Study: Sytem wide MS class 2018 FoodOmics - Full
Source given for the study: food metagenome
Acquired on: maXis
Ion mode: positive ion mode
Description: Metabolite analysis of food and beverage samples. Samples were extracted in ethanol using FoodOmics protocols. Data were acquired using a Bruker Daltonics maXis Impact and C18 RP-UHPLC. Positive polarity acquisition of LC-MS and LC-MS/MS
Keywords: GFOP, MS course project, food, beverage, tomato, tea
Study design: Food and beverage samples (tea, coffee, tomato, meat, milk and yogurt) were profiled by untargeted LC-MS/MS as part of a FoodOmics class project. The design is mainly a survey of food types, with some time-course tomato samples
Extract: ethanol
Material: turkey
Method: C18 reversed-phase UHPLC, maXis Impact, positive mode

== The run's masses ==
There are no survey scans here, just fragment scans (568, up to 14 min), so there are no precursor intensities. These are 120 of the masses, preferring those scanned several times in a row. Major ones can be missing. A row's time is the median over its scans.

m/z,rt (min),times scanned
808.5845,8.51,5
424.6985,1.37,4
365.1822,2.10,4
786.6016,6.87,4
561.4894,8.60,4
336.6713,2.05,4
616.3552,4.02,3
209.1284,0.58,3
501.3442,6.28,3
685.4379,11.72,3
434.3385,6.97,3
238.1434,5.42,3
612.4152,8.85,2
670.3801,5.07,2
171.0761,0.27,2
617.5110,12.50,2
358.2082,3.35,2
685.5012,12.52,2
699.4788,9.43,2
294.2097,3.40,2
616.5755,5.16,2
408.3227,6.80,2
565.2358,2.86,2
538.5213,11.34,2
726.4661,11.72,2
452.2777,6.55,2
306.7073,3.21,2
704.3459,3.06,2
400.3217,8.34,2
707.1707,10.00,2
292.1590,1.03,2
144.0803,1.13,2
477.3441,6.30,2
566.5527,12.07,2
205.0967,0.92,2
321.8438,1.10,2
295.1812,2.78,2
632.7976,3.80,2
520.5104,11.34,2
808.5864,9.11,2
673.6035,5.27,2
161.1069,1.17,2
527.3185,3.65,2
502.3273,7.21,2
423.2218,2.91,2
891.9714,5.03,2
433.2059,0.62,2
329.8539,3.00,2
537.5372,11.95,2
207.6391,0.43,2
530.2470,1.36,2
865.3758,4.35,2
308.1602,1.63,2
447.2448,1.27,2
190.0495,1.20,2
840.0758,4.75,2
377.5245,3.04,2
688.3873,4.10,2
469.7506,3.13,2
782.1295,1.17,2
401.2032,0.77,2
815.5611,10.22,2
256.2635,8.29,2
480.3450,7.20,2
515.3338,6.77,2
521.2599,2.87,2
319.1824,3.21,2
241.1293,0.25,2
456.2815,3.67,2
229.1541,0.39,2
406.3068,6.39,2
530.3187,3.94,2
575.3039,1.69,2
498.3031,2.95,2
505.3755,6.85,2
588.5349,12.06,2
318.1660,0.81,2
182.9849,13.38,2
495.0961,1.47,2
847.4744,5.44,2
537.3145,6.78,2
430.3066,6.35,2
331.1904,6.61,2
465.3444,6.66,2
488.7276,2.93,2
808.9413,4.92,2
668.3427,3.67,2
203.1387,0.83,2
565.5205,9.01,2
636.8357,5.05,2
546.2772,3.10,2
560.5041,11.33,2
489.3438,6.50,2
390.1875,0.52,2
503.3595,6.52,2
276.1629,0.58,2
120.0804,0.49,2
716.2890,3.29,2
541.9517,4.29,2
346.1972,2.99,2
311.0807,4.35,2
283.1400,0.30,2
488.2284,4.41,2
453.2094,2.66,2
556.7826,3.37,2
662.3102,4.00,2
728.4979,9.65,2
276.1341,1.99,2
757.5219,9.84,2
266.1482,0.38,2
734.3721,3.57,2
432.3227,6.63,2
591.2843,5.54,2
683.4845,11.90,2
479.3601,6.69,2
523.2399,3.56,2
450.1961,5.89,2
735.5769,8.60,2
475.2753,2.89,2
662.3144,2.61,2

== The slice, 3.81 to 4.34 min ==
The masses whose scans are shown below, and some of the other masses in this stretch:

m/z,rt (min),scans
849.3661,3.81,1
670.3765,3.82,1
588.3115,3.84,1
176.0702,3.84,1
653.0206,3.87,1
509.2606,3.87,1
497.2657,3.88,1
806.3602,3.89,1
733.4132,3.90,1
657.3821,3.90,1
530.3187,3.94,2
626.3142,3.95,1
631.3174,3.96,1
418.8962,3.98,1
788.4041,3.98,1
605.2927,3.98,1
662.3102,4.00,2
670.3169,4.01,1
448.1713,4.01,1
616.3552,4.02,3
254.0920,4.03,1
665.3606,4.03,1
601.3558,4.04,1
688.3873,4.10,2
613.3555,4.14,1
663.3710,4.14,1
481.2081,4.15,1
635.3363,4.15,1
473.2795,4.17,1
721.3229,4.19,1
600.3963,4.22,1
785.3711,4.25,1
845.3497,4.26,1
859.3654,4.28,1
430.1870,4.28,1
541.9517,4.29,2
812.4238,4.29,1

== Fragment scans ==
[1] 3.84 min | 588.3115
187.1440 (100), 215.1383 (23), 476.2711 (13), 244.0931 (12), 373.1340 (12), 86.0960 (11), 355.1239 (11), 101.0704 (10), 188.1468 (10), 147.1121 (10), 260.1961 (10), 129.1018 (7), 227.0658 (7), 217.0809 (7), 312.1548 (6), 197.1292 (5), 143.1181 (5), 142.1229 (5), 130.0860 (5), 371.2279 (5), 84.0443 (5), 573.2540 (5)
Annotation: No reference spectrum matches. No confident formula. Low-mass fragments fit 101.0704 C4H9N2O+, 86.0960 C5H12N+.

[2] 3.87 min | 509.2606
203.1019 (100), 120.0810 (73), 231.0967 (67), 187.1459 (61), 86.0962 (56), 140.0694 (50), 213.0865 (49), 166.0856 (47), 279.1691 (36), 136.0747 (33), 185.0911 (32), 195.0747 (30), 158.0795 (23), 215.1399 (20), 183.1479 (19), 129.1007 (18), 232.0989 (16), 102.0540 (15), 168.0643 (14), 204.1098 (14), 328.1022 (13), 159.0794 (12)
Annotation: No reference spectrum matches. No confident formula. Low-mass fragments fit 120.0810 C8H10N+, 102.0540 C4H8NO2+, 86.0962 C5H12N+.

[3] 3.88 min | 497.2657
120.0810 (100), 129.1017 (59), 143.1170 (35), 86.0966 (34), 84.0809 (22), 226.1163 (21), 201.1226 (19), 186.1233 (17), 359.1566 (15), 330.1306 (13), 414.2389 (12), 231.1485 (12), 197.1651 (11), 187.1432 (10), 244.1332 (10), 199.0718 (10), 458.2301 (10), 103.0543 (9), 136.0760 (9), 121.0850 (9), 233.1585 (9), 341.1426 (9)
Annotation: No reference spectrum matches. Ranked ion formulas (unconfirmed): C28H37N2O6+ 0.17. Low-mass fragments fit 120.0810 C8H10N+, 103.0543 C8H7+, 86.0966 C5H12N+, 84.0809 C5H10N+.

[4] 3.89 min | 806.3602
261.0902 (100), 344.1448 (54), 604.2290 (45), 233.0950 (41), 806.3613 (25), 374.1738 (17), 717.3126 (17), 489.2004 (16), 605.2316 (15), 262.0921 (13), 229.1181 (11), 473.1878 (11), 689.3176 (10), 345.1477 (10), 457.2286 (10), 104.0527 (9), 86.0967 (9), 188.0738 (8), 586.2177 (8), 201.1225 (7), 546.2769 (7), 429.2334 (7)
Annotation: Tentative composition C33H56N7O14S+.
Peak assignments: 86.0967 C5H12N+; 104.0527 C4H10NS+; 188.0738 C8H14NO2S+; 201.1225 C9H17N2O3+; 717.3126 C30H49N6O12S+ (C3H7NO2 lost); 806.3613 precursor

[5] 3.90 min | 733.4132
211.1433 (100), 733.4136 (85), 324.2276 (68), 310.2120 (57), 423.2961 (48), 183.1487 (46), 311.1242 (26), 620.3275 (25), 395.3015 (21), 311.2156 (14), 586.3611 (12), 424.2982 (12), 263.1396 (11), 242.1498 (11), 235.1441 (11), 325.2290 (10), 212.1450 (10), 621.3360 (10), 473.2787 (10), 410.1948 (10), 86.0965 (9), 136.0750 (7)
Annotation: Tentative composition C36H57N6O10+.
Peak assignments: 86.0965 C5H12N+; 136.0750 C8H10NO+; 183.1487 C10H19N2O+; 211.1433 C11H19N2O2+; 235.1441 C13H19N2O2+; 242.1498 C11H20N3O3+; 263.1396 C14H19N2O3+; 310.2120 C16H28N3O3+; 324.2276 C17H30N3O3+; 410.1948 C24H28NO5+; 733.4136 precursor

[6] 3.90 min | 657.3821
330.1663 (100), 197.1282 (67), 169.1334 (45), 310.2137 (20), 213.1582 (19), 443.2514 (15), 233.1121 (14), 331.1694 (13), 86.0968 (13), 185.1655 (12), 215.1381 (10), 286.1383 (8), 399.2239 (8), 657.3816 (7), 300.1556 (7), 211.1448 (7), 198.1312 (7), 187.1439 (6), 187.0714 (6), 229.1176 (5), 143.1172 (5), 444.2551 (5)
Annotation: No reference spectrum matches. Ranked ion formulas (unconfirmed): C29H57N2O14+ 0.09. Low-mass fragments fit 86.0968 C5H12N+.

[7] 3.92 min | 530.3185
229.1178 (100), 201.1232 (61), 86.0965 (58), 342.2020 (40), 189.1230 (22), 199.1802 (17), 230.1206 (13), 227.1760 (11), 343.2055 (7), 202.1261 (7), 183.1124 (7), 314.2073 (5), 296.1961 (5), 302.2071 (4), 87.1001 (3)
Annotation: C24H44N5O8+; most likely C24H43N5O8 as [M+H]+. No structure assigned.
Peak assignments: 86.0965 C5H12N+; 183.1124 C9H15N2O2+; 189.1230 C8H17N2O3+; 199.1802 C11H23N2O+; 201.1232 C9H17N2O3+; 227.1760 C12H23N2O2+; 229.1178 C10H17N2O4+; 296.1961 C15H26N3O3+; 314.2073 C15H28N3O4+; 342.2020 C16H28N3O5+ (C8H16N2O3 lost)

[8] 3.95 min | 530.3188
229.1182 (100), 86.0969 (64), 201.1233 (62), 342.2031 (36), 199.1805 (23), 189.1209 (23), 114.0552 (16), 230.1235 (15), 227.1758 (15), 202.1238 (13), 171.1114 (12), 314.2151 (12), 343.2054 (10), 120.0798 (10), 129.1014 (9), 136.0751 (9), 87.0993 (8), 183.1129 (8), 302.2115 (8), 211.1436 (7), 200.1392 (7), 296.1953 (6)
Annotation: C24H44N5O8+; most likely C24H43N5O8 as [M+H]+. No structure assigned. Likely class: Polypeptides.
Peak assignments: 86.0969 C5H12N+; 114.0552 C5H8NO2+; 120.0798 C8H10N+; 136.0751 C8H10NO+; 171.1114 C8H15N2O2+; 183.1129 C9H15N2O2+; 199.1805 C11H23N2O+; 200.1392 C9H18N3O2+; 201.1233 C9H17N2O3+; 211.1436 C11H19N2O2+; 227.1758 C12H23N2O2+; 229.1182 C10H17N2O4+; 296.1953 C15H26N3O3+; 302.2115 C19H28NO2+

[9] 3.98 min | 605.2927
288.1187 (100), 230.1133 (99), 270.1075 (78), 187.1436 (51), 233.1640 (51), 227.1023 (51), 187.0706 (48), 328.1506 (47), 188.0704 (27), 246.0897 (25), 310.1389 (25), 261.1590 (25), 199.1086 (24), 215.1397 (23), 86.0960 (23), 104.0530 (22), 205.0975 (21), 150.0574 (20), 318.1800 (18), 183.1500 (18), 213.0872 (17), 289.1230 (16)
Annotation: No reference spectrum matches. No confident formula. Low-mass fragments fit 86.0960 C5H12N+.

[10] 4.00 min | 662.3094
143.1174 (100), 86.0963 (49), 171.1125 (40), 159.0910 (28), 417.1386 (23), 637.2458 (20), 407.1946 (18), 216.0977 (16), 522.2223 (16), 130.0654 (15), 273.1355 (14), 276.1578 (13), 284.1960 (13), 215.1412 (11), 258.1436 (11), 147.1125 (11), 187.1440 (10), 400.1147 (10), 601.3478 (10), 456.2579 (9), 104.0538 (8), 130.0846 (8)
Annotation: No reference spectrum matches. No confident formula. Low-mass fragments fit 130.0654 C9H8N+, 86.0963 C5H12N+.

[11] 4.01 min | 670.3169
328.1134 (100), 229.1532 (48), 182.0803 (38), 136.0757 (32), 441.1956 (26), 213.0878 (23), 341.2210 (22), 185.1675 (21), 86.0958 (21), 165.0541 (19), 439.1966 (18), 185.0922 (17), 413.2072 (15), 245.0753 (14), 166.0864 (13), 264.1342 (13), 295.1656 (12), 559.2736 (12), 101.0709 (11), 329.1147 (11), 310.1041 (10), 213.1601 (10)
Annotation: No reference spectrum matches. No confident formula. Low-mass fragments fit 101.0709 C4H9N2O+, 86.0958 C5H12N+.

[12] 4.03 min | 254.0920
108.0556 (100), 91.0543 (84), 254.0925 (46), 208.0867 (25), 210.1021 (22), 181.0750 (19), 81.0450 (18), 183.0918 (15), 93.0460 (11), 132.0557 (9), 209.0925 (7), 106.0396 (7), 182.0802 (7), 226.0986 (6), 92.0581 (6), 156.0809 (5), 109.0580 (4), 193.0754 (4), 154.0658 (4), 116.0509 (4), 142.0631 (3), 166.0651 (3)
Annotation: Tentative composition C14H12N3O2+.
Peak assignments: 81.0450 C4H5N2+ (C10H7NO2 lost); 91.0543 C7H7+ (C7H5N3O2 lost); 106.0396 C5H4N3+ (C9H8O2 lost); 108.0556 C5H6N3+ (C9H6O2 lost); 132.0557 C7H6N3+ (C7H6O2 lost); 156.0809 C11H10N+ (C3H2N2O2 lost); 181.0750 C12H9N2+ (C2H3NO2 lost); 183.0918 C12H11N2+ (C2HNO2 lost); 208.0867 C13H10N3+ (CH2O2 lost); 210.1021 C13H12N3+ (CO2 lost); 226.0986 C13H12N3O+ (CO lost); 254.0925 precursor

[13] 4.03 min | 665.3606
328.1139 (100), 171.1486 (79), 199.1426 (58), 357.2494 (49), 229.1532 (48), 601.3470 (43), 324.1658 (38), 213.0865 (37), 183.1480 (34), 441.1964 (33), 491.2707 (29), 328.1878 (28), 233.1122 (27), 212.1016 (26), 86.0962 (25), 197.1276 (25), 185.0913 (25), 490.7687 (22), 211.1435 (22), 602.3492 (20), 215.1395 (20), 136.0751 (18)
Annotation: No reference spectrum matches. No confident formula. Low-mass fragments fit 86.0962 C5H12N+.

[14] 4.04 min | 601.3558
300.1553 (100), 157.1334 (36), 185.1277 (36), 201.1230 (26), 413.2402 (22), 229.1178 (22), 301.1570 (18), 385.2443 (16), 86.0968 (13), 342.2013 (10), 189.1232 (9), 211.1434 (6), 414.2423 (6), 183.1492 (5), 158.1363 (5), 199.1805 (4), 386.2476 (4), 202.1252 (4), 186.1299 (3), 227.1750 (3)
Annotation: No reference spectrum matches. No confident formula. Low-mass fragments fit 86.0968 C5H12N+.

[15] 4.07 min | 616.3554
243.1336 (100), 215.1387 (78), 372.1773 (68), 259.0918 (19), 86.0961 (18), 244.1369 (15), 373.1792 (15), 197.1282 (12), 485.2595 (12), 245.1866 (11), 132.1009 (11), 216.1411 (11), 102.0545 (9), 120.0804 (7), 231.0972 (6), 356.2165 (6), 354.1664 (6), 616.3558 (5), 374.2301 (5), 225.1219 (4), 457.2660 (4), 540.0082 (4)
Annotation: C28H50N5O10+; most likely C28H49N5O10 as [M+H]+. No structure assigned.
Peak assignments: 86.0961 C5H12N+; 102.0545 C4H8NO2+; 120.0804 C8H10N+; 132.1009 C6H14NO2+; 197.1282 C10H17N2O2+; 215.1387 C10H19N2O3+; 225.1219 C11H17N2O3+; 231.0972 C9H15N2O5+; 243.1336 C11H19N2O4+; 245.1866 C12H25N2O3+; 259.0918 C10H15N2O6+; 354.1664 C16H24N3O6+; 356.2165 C17H30N3O5+; 372.1773 C16H26N3O7+; 616.3558 precursor

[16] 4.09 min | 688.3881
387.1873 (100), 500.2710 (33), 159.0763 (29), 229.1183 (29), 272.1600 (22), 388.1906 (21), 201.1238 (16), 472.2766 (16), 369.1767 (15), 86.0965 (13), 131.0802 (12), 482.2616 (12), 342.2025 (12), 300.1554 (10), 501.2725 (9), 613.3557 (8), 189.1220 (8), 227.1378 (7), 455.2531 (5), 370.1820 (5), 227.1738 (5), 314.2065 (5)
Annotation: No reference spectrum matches. No confident formula. Low-mass fragments fit 131.0802 C5H11N2O2+, 86.0965 C5H12N+.

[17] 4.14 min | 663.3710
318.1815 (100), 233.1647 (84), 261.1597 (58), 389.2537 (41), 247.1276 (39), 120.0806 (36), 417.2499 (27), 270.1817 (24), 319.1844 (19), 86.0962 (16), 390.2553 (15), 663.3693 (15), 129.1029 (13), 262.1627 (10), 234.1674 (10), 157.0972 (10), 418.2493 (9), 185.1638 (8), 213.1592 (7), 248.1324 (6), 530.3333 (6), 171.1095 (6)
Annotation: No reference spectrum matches. No confident formula. Low-mass fragments fit 120.0806 C8H10N+, 86.0962 C5H12N+.

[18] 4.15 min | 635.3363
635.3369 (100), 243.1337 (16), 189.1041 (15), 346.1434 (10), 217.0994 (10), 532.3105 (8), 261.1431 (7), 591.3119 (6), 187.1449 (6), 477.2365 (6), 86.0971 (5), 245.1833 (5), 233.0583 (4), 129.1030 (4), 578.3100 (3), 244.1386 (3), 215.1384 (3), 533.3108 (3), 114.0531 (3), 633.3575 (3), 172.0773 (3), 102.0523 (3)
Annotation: Tentative composition C28H48N6NaO9+. This ion alone may not settle the call.
Peak assignments: 86.0971 C5H12N+; 114.0531 C3H9NNaO2+; 578.3100 C26H45N5NaO8+ (C2H3NO lost); 635.3369 precursor

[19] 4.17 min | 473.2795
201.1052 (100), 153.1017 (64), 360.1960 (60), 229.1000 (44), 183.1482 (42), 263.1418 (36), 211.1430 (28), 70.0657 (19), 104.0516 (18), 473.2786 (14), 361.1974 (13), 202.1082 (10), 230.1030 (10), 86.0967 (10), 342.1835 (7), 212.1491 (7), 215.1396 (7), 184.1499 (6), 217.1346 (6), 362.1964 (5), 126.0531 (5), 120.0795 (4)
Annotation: C22H41N4O5S+; most likely C22H40N4O5S as [M+H]+. No structure assigned.
Peak assignments: 70.0657 C4H8N+; 86.0967 C5H12N+; 104.0516 C4H10NS+; 120.0795 C8H10N+; 153.1017 C8H13N2O+; 183.1482 C10H19N2O+; 201.1052 C9H17N2OS+; 211.1430 C11H19N2O2+; 215.1396 C10H19N2O3+; 342.1835 C16H28N3O3S+ (C6H13NO2 lost); 362.1964 C17H32NO5S+ (C5H9N3 lost); 473.2786 precursor
Chance of each structure for C22H40N4O5S [M+H]+: CCC(C)C(N)C(=O)N1CCCC1C(=O)NC(CCSC)C(=O)NC(CC(C)C)C(=O)O (in silico): 4%; CCC(C)C(N)C(=O)N1CCCC1C(=O)NC(CCSC)C(=O)NC(C(=O)O)C(C)CC (in silico): 4%; CCC(C)C(NC(=O)C(CCSC)NC(=O)C1CCCN1C(=O)C(N)CC(C)C)C(=O)O (in silico): 3%; something else: 89%

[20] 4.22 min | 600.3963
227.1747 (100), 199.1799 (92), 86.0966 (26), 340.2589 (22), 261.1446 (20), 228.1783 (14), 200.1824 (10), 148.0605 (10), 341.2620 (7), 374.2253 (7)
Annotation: C29H54N5O8+; most likely C29H53N5O8 as [M+H]+. No structure assigned.
Peak assignments: 86.0966 C5H12N+; 199.1799 C11H23N2O+; 227.1747 C12H23N2O2+; 261.1446 C11H21N2O5+; 340.2589 C18H34N3O3+

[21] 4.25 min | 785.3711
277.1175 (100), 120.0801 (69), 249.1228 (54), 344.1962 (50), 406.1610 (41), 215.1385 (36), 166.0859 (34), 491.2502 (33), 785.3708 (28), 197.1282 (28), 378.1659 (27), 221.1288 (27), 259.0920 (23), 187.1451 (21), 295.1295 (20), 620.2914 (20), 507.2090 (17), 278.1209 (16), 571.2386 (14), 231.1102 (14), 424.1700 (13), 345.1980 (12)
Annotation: C38H53N6O12+; most likely C38H52N6O12 as [M+H]+. No structure assigned.
Peak assignments: 120.0801 C8H10N+; 166.0859 C9H12NO2+; 187.1451 C9H19N2O2+; 197.1282 C10H17N2O2+; 215.1385 C10H19N2O3+; 221.1288 C12H17N2O2+; 249.1228 C13H17N2O3+; 344.1962 C19H26N3O3+; 785.3708 precursor
Chance of each structure for C38H52N6O12 [M+H]+: CCC(C)C(N)C(=O)NC(C(=O)NC(Cc1ccccc1)C(=O)NC(CCC(=O)O)C(=O)NC(CCC(=O)O)C(=O)NC(Cc1ccccc1)C(=O)O)C(C)O (in silico): 14%; CC(C)CC(N)C(=O)NC(C(=O)NC(Cc1ccccc1)C(=O)NC(CCC(=O)O)C(=O)NC(CCC(=O)O)C(=O)NC(Cc1ccccc1)C(=O)O)C(C)O (in silico): 5%; something else: 81%

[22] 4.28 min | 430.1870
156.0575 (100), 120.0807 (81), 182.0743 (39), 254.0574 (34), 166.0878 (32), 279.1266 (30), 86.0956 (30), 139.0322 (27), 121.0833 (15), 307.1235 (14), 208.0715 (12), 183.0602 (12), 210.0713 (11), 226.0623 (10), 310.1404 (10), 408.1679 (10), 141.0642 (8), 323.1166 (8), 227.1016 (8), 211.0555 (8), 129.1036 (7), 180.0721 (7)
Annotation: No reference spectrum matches. No confident formula. Low-mass fragments fit 120.0807 C8H10N+, 86.0956 C5H12N+.

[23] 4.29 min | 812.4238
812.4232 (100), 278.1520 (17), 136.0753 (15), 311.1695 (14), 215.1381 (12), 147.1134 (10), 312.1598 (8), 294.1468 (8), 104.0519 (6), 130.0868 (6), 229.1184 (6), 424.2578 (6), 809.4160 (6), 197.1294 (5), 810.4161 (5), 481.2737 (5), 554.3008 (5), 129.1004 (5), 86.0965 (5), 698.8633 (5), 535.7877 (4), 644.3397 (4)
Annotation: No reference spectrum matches. No confident formula. Low-mass fragments fit 130.0868 C6H12NO2+, 86.0965 C5H12N+.

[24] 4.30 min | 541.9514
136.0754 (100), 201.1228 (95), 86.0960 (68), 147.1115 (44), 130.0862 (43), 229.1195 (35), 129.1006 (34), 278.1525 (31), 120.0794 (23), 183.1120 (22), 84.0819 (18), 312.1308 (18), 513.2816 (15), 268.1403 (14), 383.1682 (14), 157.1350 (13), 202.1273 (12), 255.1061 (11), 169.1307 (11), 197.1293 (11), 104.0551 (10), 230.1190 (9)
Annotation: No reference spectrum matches. No confident formula. Low-mass fragments fit 147.1115 C6H15N2O2+, 86.0960 C5H12N+, 84.0819 C5H10N+.

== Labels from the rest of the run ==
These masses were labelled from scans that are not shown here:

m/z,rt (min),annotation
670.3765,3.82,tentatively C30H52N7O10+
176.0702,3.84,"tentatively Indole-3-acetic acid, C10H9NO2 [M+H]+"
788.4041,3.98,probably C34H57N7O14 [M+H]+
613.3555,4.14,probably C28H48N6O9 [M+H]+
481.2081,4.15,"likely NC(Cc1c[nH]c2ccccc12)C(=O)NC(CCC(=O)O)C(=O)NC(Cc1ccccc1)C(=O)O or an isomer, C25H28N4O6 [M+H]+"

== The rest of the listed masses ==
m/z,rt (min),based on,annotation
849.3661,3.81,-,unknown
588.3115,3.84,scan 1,unknown
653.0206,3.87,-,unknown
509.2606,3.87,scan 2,unknown
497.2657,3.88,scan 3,unknown
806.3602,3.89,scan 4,tentatively C33H56N7O14S+
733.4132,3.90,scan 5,tentatively C36H57N6O10+
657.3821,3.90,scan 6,unknown
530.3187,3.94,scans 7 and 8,probably C24H43N5O8 [M+H]+
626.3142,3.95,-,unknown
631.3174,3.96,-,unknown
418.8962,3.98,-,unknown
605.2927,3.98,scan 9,unknown
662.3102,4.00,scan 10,unknown
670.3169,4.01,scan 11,unknown
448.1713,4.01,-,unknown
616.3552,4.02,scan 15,probably C28H49N5O10 [M+H]+
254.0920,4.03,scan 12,tentatively C14H12N3O2+
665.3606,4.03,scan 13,unknown
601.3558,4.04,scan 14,unknown
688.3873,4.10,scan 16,unknown
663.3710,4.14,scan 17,unknown
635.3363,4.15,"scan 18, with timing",probably [M+Na]+ of the molecule that gives 613.3555 (C28H48N6O9)
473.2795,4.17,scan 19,probably C22H40N4O5S [M+H]+
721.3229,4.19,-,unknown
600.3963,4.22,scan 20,probably C29H53N5O8 [M+H]+
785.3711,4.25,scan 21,probably C38H52N6O12 [M+H]+
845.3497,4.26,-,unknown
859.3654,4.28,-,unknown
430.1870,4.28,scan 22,unknown
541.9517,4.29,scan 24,unknown
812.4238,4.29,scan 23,unknown

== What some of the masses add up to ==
- At 4.14 min, 2 masses probably come from one molecule, C28H48N6O9: 613.3555 [M+H]+ and 635.3363 [M+Na]+.